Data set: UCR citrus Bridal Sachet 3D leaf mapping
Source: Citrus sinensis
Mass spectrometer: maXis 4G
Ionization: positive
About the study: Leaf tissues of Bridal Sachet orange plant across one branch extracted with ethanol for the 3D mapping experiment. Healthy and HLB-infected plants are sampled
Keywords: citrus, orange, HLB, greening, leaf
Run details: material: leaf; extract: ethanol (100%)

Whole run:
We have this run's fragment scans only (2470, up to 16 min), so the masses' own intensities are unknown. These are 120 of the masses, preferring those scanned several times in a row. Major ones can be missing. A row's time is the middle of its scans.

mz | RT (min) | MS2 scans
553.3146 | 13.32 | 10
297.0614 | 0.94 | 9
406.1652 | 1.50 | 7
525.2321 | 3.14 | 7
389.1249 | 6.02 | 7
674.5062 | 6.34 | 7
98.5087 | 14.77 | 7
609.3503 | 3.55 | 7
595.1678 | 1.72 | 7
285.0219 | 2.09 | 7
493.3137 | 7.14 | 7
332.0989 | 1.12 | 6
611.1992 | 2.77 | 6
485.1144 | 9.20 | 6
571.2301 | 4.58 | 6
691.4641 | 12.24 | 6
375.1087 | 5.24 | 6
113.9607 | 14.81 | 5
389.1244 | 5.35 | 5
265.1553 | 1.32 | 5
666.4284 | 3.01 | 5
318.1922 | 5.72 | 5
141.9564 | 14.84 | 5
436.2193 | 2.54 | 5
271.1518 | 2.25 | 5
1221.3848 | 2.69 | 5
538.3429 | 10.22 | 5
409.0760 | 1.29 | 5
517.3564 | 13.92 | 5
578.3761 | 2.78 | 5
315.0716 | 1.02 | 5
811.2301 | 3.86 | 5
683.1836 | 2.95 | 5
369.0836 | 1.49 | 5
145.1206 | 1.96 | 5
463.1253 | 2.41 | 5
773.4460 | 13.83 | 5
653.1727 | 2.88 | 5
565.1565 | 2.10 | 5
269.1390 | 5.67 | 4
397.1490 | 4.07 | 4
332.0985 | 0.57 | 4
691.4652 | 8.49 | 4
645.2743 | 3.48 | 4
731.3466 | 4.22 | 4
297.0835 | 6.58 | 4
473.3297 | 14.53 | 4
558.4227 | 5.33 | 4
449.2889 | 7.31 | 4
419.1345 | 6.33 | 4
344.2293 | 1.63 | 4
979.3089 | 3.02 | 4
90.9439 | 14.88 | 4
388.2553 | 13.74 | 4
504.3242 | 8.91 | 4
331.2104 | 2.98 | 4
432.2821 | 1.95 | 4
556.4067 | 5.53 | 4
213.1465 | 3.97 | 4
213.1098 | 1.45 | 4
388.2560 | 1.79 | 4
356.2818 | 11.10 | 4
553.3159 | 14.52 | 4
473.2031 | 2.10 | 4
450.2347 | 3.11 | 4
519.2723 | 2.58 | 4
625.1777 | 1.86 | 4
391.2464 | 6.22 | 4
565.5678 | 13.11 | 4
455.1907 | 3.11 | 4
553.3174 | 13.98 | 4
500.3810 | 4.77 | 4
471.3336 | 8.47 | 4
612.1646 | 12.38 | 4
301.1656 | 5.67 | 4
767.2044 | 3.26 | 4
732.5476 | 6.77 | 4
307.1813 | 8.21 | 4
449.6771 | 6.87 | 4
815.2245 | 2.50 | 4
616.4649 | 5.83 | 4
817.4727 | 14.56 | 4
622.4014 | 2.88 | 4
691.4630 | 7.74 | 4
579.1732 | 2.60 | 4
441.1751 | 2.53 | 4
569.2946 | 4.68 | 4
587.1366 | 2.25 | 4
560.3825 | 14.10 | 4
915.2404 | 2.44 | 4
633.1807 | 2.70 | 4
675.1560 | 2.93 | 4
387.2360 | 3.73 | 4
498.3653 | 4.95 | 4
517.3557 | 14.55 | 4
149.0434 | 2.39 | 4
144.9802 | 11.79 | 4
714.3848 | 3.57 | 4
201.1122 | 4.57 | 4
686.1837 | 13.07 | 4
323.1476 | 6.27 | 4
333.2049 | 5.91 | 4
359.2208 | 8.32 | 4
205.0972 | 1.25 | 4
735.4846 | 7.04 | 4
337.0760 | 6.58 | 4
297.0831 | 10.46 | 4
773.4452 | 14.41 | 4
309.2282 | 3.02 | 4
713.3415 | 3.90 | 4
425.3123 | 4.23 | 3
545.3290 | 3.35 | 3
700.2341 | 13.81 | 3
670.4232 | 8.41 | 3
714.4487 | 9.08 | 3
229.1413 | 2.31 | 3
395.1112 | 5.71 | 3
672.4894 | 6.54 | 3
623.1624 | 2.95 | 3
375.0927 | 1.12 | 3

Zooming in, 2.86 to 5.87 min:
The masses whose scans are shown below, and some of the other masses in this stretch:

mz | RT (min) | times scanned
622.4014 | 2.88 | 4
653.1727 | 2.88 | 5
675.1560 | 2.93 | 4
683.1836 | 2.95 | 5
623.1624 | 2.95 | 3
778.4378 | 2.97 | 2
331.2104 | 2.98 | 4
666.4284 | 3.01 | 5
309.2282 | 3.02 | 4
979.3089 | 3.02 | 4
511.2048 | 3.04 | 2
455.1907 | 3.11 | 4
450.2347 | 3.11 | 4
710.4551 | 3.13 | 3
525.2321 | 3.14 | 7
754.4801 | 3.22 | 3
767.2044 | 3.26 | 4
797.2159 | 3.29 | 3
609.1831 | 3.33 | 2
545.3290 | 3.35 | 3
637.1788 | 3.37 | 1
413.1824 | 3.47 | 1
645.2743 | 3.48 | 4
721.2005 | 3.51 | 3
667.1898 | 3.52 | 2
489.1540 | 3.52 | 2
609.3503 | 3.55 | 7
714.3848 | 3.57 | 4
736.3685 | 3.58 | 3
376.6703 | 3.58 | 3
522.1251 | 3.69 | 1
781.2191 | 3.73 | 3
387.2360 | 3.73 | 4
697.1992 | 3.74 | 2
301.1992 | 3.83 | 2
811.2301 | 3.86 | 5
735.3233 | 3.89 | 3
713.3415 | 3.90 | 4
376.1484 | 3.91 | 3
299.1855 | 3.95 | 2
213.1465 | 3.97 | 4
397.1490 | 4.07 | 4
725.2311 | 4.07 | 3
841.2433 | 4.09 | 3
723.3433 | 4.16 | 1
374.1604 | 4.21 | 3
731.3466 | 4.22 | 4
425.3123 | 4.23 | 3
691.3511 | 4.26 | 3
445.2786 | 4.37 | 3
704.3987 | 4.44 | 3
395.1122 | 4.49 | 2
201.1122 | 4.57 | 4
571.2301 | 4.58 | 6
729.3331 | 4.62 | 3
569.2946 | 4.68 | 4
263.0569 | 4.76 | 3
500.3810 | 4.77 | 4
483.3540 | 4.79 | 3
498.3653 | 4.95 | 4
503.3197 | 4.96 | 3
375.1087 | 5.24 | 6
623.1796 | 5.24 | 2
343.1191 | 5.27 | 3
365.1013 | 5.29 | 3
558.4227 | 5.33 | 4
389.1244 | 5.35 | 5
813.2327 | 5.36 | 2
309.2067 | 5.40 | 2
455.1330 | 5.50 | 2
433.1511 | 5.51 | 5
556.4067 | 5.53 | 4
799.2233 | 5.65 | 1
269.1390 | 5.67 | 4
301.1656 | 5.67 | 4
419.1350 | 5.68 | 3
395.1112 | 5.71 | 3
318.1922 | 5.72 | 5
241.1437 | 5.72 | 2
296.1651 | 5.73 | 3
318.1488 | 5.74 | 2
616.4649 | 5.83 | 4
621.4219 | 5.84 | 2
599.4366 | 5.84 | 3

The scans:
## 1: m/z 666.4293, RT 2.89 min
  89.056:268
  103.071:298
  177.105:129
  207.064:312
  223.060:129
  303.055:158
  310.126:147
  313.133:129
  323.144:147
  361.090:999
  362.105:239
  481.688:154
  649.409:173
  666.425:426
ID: Ion formula probably C29H64NO15+. This scan alone may not settle the call.

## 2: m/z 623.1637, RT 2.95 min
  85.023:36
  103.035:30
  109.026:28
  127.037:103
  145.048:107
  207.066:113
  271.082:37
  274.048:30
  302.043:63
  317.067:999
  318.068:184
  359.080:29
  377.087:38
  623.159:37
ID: [M+H]+ of C28H30O16; a weak lead is COc1cc(-c2oc3cc(O)cc(O)c3c(=O)c2OC2OC(COC(=O)CC(C)(O)CC(=O)O)C(O)C(O)C2O)ccc1O or something close to it. Confidence 0.56.
Assigned peaks:
- 623.159 C28H31O16+ precursor
- 317.067 C16H13O7+
- 207.066 C11H11O4+
- 145.048 C6H9O4+

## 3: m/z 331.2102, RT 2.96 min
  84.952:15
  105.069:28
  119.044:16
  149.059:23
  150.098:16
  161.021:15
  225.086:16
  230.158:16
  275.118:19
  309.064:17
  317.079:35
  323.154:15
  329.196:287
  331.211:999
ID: Ion formula probably C15H32NaO6+. Another ion of the same compound would help confirm this.

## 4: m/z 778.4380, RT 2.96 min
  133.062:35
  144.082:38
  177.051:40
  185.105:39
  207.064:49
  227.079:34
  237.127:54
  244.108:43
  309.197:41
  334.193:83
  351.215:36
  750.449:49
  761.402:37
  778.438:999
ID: Ion formula probably C32H69NNaO18+. Another ion of the same compound would help confirm this. Confidence 0.64.
Assigned peaks:
- 778.438 C32H69NNaO18+ precursor
- 237.127 C17H17O+

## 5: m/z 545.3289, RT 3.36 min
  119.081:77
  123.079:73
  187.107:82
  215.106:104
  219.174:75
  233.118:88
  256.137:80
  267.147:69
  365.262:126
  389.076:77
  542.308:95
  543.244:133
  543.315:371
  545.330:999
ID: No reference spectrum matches. No confident formula. Precursor loses C6H12O6 to 365.262.

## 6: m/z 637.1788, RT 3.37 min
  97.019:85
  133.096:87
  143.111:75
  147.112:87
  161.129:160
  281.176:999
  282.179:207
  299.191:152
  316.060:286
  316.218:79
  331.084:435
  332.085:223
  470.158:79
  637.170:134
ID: Ion formula probably C29H33O16+. This scan alone may not settle the call. Confidence 0.78.
Assigned peaks:
- 637.170 C29H33O16+ precursor
- 331.084 C10H19O12+
- 281.176 C16H25O4+

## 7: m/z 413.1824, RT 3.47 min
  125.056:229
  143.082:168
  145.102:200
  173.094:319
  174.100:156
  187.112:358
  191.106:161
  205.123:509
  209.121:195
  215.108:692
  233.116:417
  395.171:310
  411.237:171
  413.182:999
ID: The ion is C20H29O9+. This scan alone may not settle the call.

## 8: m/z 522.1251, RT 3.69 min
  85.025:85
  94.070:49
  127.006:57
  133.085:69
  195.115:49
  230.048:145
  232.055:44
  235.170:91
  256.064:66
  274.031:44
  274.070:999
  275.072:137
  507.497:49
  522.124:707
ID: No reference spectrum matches. Ranked ion formulas (unconfirmed): C18H29NNaO13S+ 0.09.

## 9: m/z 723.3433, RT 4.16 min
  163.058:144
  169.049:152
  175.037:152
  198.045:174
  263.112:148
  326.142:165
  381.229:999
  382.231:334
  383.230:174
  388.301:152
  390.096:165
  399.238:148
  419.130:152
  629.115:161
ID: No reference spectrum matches. No confident formula. Precursor loses C12H20O10 to 399.238.

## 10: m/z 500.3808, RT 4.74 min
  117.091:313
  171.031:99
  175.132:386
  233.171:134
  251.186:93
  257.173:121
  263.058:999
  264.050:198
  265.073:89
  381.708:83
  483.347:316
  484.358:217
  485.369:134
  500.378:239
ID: Ion formula probably C24H54NO9+. This scan alone may not settle the call.

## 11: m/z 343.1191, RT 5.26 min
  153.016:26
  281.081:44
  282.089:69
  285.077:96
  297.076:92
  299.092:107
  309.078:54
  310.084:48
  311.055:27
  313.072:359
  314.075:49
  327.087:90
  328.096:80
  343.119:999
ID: Neutral formula C19H18O6 ([M+H]+); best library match Scutellarein tetramethyl ether, SMILES c12cc(OC)c(OC)c(OC)c1c(=O)cc(-c1ccc(OC)cc1)o2. Belongs to Phenylpropanoids and polyketides / Flavonoids.
Assigned peaks:
- 343.119 C19H19O6+ precursor
- 327.087 C18H15O6+ loss of CH4
- 313.072 C17H13O6+ loss of C2H6
- 299.092 C17H15O5+ loss of C2H4O
- 297.076 C17H13O5+ loss of C2H6O
- 285.077 C16H13O5+ loss of C3H6O
- 281.081 C17H13O4+ loss of C2H6O2

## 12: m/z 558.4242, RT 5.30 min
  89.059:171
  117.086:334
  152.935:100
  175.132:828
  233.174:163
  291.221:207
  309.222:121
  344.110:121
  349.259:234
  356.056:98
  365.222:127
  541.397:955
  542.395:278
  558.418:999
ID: Ion formula probably C27H60NO10+. Another ion of the same compound would help confirm this. Confidence 0.65.
Assigned peaks:
- 558.418 C27H60NO10+ precursor
- 541.397 C27H57O10+ loss of NH3
- 233.174 C12H25O4+
- 175.132 C9H19O3+
- 89.059 C4H9O2+

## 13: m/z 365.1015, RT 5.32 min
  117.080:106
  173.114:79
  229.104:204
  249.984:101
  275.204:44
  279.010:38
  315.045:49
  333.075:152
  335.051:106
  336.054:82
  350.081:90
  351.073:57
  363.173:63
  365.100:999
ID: Elutes with scan 11, and together they fit one molecule, C19H18O6, as [M+H]+ there and [M+Na]+ here. That would make the ion C19H18NaO6+.

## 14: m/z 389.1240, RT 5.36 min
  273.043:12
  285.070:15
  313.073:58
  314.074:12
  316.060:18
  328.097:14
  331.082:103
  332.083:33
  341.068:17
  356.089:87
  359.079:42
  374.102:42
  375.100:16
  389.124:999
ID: The ion is C20H21O8+. This scan alone may not settle the call.

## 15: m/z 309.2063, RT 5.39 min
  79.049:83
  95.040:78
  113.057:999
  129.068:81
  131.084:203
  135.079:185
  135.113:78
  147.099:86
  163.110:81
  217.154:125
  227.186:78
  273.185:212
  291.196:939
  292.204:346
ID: Ion formula probably C18H29O4+. Confidence 0.87.
Assigned peaks:
- 291.196 C18H27O3+ loss of H2O
- 273.185 C18H25O2+ loss of 2 H2O
- 163.110 C11H15O+
- 135.079 C9H11O+
- 131.084 C10H11+
- 129.068 C10H9+

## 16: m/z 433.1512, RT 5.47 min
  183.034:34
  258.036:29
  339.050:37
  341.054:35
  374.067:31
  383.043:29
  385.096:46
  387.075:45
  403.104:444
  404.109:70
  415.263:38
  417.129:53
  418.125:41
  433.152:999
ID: Ion C22H25O9+, likely [M+H]+ of C22H24O9; structure open. Confidence 0.73. Likely class: Flavonoids.
Assigned peaks:
- 433.152 C22H25O9+ precursor
- 403.104 C20H19O9+ loss of C2H6
Candidates for C22H24O9 [M+H]+, with the chance of each:
- Agecorynin C, COc1cc(OC)c(-c2cc(=O)c3c(OC)c(OC)c(OC)c(OC)c3o2)cc1OC, p=0.05
- COc1c(O)ccc2c(C3OC(CO)C(O)C(O)C3O)c3cc(C)cc(O)c3c(O)c12, p=0.05
- other, p=0.90

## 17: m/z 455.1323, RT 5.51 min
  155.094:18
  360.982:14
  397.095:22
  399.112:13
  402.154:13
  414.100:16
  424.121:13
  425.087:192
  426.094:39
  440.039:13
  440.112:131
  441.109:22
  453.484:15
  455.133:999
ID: Comes out with scan 16, and the two masses fit one molecule, C22H24O9, as [M+H]+ there and [M+Na]+ here. That would make the ion C22H24NaO9+.

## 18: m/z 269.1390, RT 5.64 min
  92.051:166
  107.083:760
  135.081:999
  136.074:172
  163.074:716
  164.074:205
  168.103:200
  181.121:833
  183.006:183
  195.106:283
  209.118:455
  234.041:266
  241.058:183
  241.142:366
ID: Ion formula probably C14H21O5+. This scan alone may not settle the call. Some main peaks are unassigned, so the spectrum may be mixed.

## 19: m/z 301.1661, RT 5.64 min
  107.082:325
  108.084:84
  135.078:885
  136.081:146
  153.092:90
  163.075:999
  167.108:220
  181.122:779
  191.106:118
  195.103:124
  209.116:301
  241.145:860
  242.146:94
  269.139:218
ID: Ion C15H25O6+, likely [M+H]+ of C15H24O6; structure open. This scan alone may not settle the call. Confidence 0.79.
Assigned peaks:
- 269.139 C14H21O5+ loss of CH4O
- 209.116 C12H17O3+ loss of C3H8O3
- 191.106 C12H15O2+
- 181.122 C11H17O2+
- 167.108 C10H15O2+
- 163.075 C10H11O2+
- 153.092 C9H13O2+

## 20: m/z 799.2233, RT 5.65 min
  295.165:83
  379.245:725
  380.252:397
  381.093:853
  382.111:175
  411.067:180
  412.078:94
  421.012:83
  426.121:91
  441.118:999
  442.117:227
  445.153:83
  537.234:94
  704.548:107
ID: [2M+Na]+ of C20H20O8; a weak lead is Artemetin, COc1ccc(-c2oc3cc(OC)c(OC)c(O)c3c(=O)c2OC)cc1OC or something close to it. Another ion of the same compound would help confirm this. Confidence 0.69.
Assigned peaks:
- 295.165 C18H24NaO2+

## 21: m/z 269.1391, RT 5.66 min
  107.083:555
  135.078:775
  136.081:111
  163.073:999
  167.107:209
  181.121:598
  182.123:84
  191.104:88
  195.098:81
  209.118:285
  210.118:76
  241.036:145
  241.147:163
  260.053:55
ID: Ion C14H21O5+, likely [M+H]+ of C14H20O5; structure open. This scan alone may not settle the call. Confidence 0.73.
Assigned peaks:
- 209.118 C12H17O3+ loss of C2H4O2
- 191.104 C12H15O2+ loss of C2H6O3
- 181.121 C11H17O2+ loss of C3H4O3
- 167.107 C10H15O2+
- 163.073 C10H11O2+
- 135.078 C9H11O+

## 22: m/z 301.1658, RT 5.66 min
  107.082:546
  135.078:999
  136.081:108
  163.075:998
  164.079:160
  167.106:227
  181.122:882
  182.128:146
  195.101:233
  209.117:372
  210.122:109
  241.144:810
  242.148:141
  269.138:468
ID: Ion C15H25O6+, likely [M+H]+ of C15H24O6; structure open. Confidence 0.97.
Assigned peaks:
- 269.138 C14H21O5+ loss of CH4O
- 241.144 C13H21O4+ loss of C2H4O2
- 209.117 C12H17O3+ loss of C3H8O3
- 195.101 C11H15O3+
- 181.122 C11H17O2+
- 167.106 C10H15O2+
- 163.075 C10H11O2+

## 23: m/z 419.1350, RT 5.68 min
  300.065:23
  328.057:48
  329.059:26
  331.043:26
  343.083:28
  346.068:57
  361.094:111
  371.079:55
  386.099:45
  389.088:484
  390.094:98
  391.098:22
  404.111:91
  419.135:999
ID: [M+H]+ of C21H22O9; a weak lead is 7-Hydroxy-3,3',4',5,6,8-hexamethoxyflavone, COc1ccc(-c2oc3c(OC)c(O)c(OC)c(OC)c3c(=O)c2OC)cc1OC or something close to it. Confidence 0.53. Likely class: Flavonoids.
Assigned peaks:
- 419.135 C21H23O9+ precursor
- 389.088 C19H17O9+ loss of C2H6
- 343.083 C18H15O7+ loss of C3H8O2
- 331.043 C16H11O8+ loss of C5H12O

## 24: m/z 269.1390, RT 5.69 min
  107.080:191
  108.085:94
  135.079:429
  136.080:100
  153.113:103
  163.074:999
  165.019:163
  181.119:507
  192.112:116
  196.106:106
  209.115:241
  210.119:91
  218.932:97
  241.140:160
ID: Ion C14H21O5+, likely [M+H]+ of C14H20O5; structure open. This scan alone may not settle the call. Confidence 0.73.
Assigned peaks:
- 209.115 C12H17O3+ loss of C2H4O2
- 163.074 C10H11O2+
- 135.079 C9H11O+

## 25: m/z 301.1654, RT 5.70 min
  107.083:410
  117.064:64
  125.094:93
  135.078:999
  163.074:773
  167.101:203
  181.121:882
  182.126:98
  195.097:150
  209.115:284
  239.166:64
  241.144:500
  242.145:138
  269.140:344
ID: The ion is C15H25O6+. Another ion of the same compound would help confirm this. Confidence 0.90.
Assigned peaks:
- 241.144 C13H21O4+ loss of C2H4O2
- 209.115 C12H17O3+ loss of C3H8O3
- 181.121 C11H17O2+
- 163.074 C10H11O2+
- 125.094 C8H13O+

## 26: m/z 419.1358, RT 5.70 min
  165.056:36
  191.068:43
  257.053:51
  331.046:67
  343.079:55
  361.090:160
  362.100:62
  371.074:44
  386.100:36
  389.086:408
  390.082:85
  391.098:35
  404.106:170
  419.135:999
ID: Tentatively COc1ccc(-c2oc3c(OC)c(OC)c(OC)c(O)c3c(=O)c2OC)cc1OC (C21H22O9, [M+H]+). Confidence 0.63.
Assigned peaks:
- 419.135 C21H23O9+ precursor
- 391.098 C19H19O9+ loss of C2H4
- 389.086 C19H17O9+ loss of C2H6
- 371.074 C19H15O8+
- 361.090 C18H17O8+ loss of C3H6O
- 343.079 C18H15O7+ loss of C3H8O2
- 331.046 C16H11O8+ loss of C5H12O
- 191.068 C11H11O3+
Candidates for C21H22O9 [M+H]+, with the chance of each:
- COc1ccc(-c2oc3c(OC)c(OC)c(OC)c(O)c3c(=O)c2OC)cc1OC, p=0.63
- 7-Hydroxy-3,3',4',5,6,8-hexamethoxyflavone, COc1ccc(-c2oc3c(OC)c(O)c(OC)c(OC)c3c(=O)c2OC)cc1OC, p=0.06
- COc1ccc(-c2oc3c(O)c(OC)c(OC)c(OC)c3c(=O)c2OC)cc1OC, p=0.04
- Natsudaidain, COc1ccc(-c2oc3c(OC)c(OC)c(OC)c(OC)c3c(=O)c2O)cc1OC, p=0.03
- other, p=0.24

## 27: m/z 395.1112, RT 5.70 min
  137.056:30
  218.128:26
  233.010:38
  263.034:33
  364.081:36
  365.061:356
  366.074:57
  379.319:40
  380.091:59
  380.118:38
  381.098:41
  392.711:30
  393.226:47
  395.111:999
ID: Ion C20H20NaO7+, likely [M+Na]+ of C20H20O7; structure open. This scan alone may not settle the call. Confidence 0.79.
Assigned peaks:
- 395.111 C20H20NaO7+ precursor
- 365.061 C18H14NaO7+ loss of C2H6
- 137.056 C6H10NaO2+
Candidates for C20H20O7 [M+Na]+, with the chance of each:
- Tangeritin, COc1ccc(-c2cc(=O)c3c(OC)c(OC)c(OC)c(OC)c3o2)cc1, p=0.15
- COc1cc(OC)c2c(=O)cc(-c3cc(OC)c(OC)c(OC)c3)oc2c1, p=0.04
- other, p=0.81

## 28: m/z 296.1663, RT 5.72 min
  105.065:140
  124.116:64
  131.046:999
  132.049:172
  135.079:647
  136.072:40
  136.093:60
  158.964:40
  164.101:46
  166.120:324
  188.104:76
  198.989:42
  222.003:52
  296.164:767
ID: Ion formula probably C19H22NO2+. This scan alone may not settle the call. Some main peaks are unassigned, so the spectrum may be mixed.

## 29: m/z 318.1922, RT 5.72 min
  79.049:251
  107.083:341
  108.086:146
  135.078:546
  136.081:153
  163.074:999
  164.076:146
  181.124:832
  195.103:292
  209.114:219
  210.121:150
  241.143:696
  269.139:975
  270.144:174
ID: Appears at about the same time as scan 19, and together they fit one molecule, C15H24O6, as [M+H]+ there and [M+NH4]+ here. That would make the ion C15H28NO6+.

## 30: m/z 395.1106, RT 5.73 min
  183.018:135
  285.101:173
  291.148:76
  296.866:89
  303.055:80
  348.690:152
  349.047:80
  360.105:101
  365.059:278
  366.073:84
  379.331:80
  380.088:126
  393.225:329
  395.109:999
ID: The ion is C20H20NaO7+. This scan alone may not settle the call.

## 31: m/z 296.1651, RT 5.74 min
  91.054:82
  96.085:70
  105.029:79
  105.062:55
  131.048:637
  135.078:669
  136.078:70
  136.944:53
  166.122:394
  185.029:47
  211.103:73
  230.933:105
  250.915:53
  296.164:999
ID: Ion formula probably C19H22NO2+. This scan alone may not settle the call. Confidence 0.81.
Assigned peaks:
- 296.164 C19H22NO2+ precursor
- 166.122 C10H16NO+
- 131.048 C9H7O+
- 91.054 C7H7+

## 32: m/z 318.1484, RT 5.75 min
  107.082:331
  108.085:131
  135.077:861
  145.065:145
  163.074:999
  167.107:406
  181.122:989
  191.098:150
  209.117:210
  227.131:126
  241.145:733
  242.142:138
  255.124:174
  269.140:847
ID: Tentatively Herclavine, COc1ccc(CCN(C)C(=O)C=Cc2ccccc2)cc1 (C19H21NO2, [M+Na]+). Confidence 0.69. Likely class: Cinnamic acids and derivatives. Another ion of the same compound would help confirm this.
Assigned peaks:
- 181.122 C11H17O2+
- 167.107 C10H15O2+
- 145.065 C10H9O+
- 135.077 C7H12NaO+

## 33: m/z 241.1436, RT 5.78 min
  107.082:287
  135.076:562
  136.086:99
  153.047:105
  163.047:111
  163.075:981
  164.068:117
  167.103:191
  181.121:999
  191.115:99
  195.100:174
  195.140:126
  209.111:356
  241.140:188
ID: The ion is C13H21O4+. This scan alone may not settle the call. Confidence 0.94.
Assigned peaks:
- 241.140 C13H21O4+ precursor
- 195.100 C11H15O3+ loss of C2H6O
- 181.121 C11H17O2+ loss of C2H4O2
- 163.075 C10H11O2+

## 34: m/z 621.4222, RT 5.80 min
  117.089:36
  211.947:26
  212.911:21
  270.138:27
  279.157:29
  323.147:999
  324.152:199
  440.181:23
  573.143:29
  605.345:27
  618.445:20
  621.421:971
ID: Ion formula probably C30H62NaO11+. Another ion of the same compound would help confirm this.

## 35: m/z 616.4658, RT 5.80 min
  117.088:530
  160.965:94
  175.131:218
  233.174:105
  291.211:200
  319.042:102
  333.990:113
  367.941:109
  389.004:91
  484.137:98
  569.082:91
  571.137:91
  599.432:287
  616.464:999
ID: Ion formula probably C30H66NO11+. This scan alone may not settle the call.

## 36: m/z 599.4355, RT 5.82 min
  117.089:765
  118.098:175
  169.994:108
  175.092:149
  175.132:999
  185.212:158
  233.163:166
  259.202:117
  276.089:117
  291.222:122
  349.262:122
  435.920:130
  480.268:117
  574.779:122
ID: Ion formula probably C30H63O11+. This scan alone may not settle the call. Some main peaks are unassigned, so the spectrum may be mixed.

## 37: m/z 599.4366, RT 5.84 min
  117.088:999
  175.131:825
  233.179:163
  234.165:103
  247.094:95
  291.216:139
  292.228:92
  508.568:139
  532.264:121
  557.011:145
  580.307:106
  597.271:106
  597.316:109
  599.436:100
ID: Ion formula probably C30H63O11+. Some main peaks are unassigned, so the spectrum may be mixed.

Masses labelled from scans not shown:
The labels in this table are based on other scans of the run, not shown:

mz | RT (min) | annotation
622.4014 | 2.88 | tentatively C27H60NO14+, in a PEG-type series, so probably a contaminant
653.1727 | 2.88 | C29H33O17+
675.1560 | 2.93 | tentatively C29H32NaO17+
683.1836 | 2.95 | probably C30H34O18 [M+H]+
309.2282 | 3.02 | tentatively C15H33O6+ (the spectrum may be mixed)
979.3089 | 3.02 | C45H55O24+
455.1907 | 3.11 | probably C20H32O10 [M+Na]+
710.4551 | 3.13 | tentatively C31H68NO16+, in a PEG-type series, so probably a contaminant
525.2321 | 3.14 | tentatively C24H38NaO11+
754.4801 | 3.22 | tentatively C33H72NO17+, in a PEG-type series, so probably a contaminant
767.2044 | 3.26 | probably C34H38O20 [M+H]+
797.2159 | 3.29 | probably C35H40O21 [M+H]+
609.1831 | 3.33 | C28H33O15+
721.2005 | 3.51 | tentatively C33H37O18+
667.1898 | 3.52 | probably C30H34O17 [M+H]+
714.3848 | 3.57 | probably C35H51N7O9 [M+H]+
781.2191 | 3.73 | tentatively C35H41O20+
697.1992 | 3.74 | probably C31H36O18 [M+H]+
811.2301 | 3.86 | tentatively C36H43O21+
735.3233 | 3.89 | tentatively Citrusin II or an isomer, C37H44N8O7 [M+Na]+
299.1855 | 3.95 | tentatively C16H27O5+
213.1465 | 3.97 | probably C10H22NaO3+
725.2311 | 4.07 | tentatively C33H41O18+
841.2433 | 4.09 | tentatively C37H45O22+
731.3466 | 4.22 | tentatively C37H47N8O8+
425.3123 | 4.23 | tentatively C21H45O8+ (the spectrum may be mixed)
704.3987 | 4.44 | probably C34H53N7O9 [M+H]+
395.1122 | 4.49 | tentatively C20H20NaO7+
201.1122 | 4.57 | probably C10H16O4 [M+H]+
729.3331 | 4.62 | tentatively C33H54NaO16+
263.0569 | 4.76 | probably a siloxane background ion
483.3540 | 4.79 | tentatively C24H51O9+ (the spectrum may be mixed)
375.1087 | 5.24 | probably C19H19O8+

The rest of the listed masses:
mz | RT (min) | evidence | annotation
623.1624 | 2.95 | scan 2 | tentatively COc1cc(-c2oc3cc(O)cc(O)c3c(=O)c2OC2OC(COC(=O)CC(C)(O)CC(=O)O)C(O)C(O)C2O)ccc1O or an isomer, C28H30O16 [M+H]+
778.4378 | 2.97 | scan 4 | tentatively C32H69NNaO18+
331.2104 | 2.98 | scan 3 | tentatively C15H32NaO6+
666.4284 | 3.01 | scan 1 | tentatively C29H64NO15+, in a PEG-type series, so probably a contaminant
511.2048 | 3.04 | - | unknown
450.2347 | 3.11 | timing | probably [M+NH4]+ of the molecule that gives 455.1907 (C20H32O10)
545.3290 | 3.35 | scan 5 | unknown
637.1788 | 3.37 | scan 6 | tentatively C29H33O16+
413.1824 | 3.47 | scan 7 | probably C20H29O9+
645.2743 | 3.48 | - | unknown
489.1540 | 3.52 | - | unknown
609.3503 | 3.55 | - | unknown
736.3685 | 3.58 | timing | probably [M+Na]+ of the molecule that gives 714.3848 (C35H51N7O9)
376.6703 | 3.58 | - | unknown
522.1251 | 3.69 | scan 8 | unknown
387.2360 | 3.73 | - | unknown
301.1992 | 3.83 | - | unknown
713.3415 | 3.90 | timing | probably [M+H]+ of the molecule that gives 735.3233 (tentatively Citrusin II or an isomer)
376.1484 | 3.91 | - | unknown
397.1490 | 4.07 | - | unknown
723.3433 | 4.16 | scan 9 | unknown
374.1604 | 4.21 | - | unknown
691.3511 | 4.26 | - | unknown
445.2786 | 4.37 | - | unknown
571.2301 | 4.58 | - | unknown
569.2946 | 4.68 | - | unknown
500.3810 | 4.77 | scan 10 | tentatively C24H54NO9+
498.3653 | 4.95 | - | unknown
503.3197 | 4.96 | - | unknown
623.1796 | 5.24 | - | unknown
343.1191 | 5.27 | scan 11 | putatively Scutellarein tetramethyl ether, C19H18O6 [M+H]+
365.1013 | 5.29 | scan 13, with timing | probably [M+Na]+ of the molecule that gives 343.1191 (putatively Scutellarein tetramethyl ether)
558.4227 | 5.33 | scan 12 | tentatively C27H60NO10+
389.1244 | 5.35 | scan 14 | probably C20H21O8+
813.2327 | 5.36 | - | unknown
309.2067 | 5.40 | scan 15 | tentatively C18H29O4+
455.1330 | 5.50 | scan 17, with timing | probably [M+Na]+ of the molecule that gives 433.1511 (C22H24O9)
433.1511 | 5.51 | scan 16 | probably C22H24O9 [M+H]+
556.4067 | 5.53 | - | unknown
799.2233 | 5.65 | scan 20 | tentatively Artemetin or an isomer, C20H20O8 [2M+Na]+
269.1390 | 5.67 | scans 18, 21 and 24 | probably C14H20O5 [M+H]+
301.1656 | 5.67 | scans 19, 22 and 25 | probably C15H24O6 [M+H]+
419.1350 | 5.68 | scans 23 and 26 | tentatively 7-Hydroxy-3,3',4',5,6,8-hexamethoxyflavone or an isomer, C21H22O9 [M+H]+
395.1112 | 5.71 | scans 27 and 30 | probably C20H20O7 [M+Na]+
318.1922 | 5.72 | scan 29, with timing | probably [M+NH4]+ of the molecule that gives 301.1656 (C15H24O6)
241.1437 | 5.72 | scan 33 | probably C13H21O4+
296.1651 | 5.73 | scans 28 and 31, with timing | probably [M+H]+ of the molecule that gives 318.1488 (tentatively Herclavine)
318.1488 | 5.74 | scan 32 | tentatively Herclavine, C19H21NO2 [M+Na]+
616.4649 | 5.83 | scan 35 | tentatively C30H66NO11+
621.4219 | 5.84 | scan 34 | tentatively C30H62NaO11+
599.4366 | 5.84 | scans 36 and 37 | tentatively C30H63O11+ (the spectrum may be mixed)

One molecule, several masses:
- At 3.11 min, 2 masses probably come from one molecule, C20H32O10: 455.1907 [M+Na]+ and 450.2347 [M+NH4]+.
- At 3.57 min, 2 masses probably come from one molecule, C35H51N7O9: 714.3848 [M+H]+ and 736.3685 [M+Na]+.
- At 3.89 min, 2 masses probably come from one molecule, tentatively Citrusin II or an isomer (C37H44N8O7): 735.3233 [M+Na]+ and 713.3415 [M+H]+.
- At 5.27 min, 2 masses probably come from one molecule, putatively Scutellarein tetramethyl ether (C19H18O6): 343.1191 [M+H]+ and 365.1013 [M+Na]+.
- At 5.51 min, 2 masses probably come from one molecule, C22H24O9: 433.1511 [M+H]+ and 455.1330 [M+Na]+.
- At 5.67 min, 2 masses probably come from one molecule, C15H24O6: 301.1656 [M+H]+ and 318.1922 [M+NH4]+.
- At 5.74 min, 2 masses probably come from one molecule, tentatively Herclavine (C19H21NO2): 318.1488 [M+Na]+ and 296.1651 [M+H]+.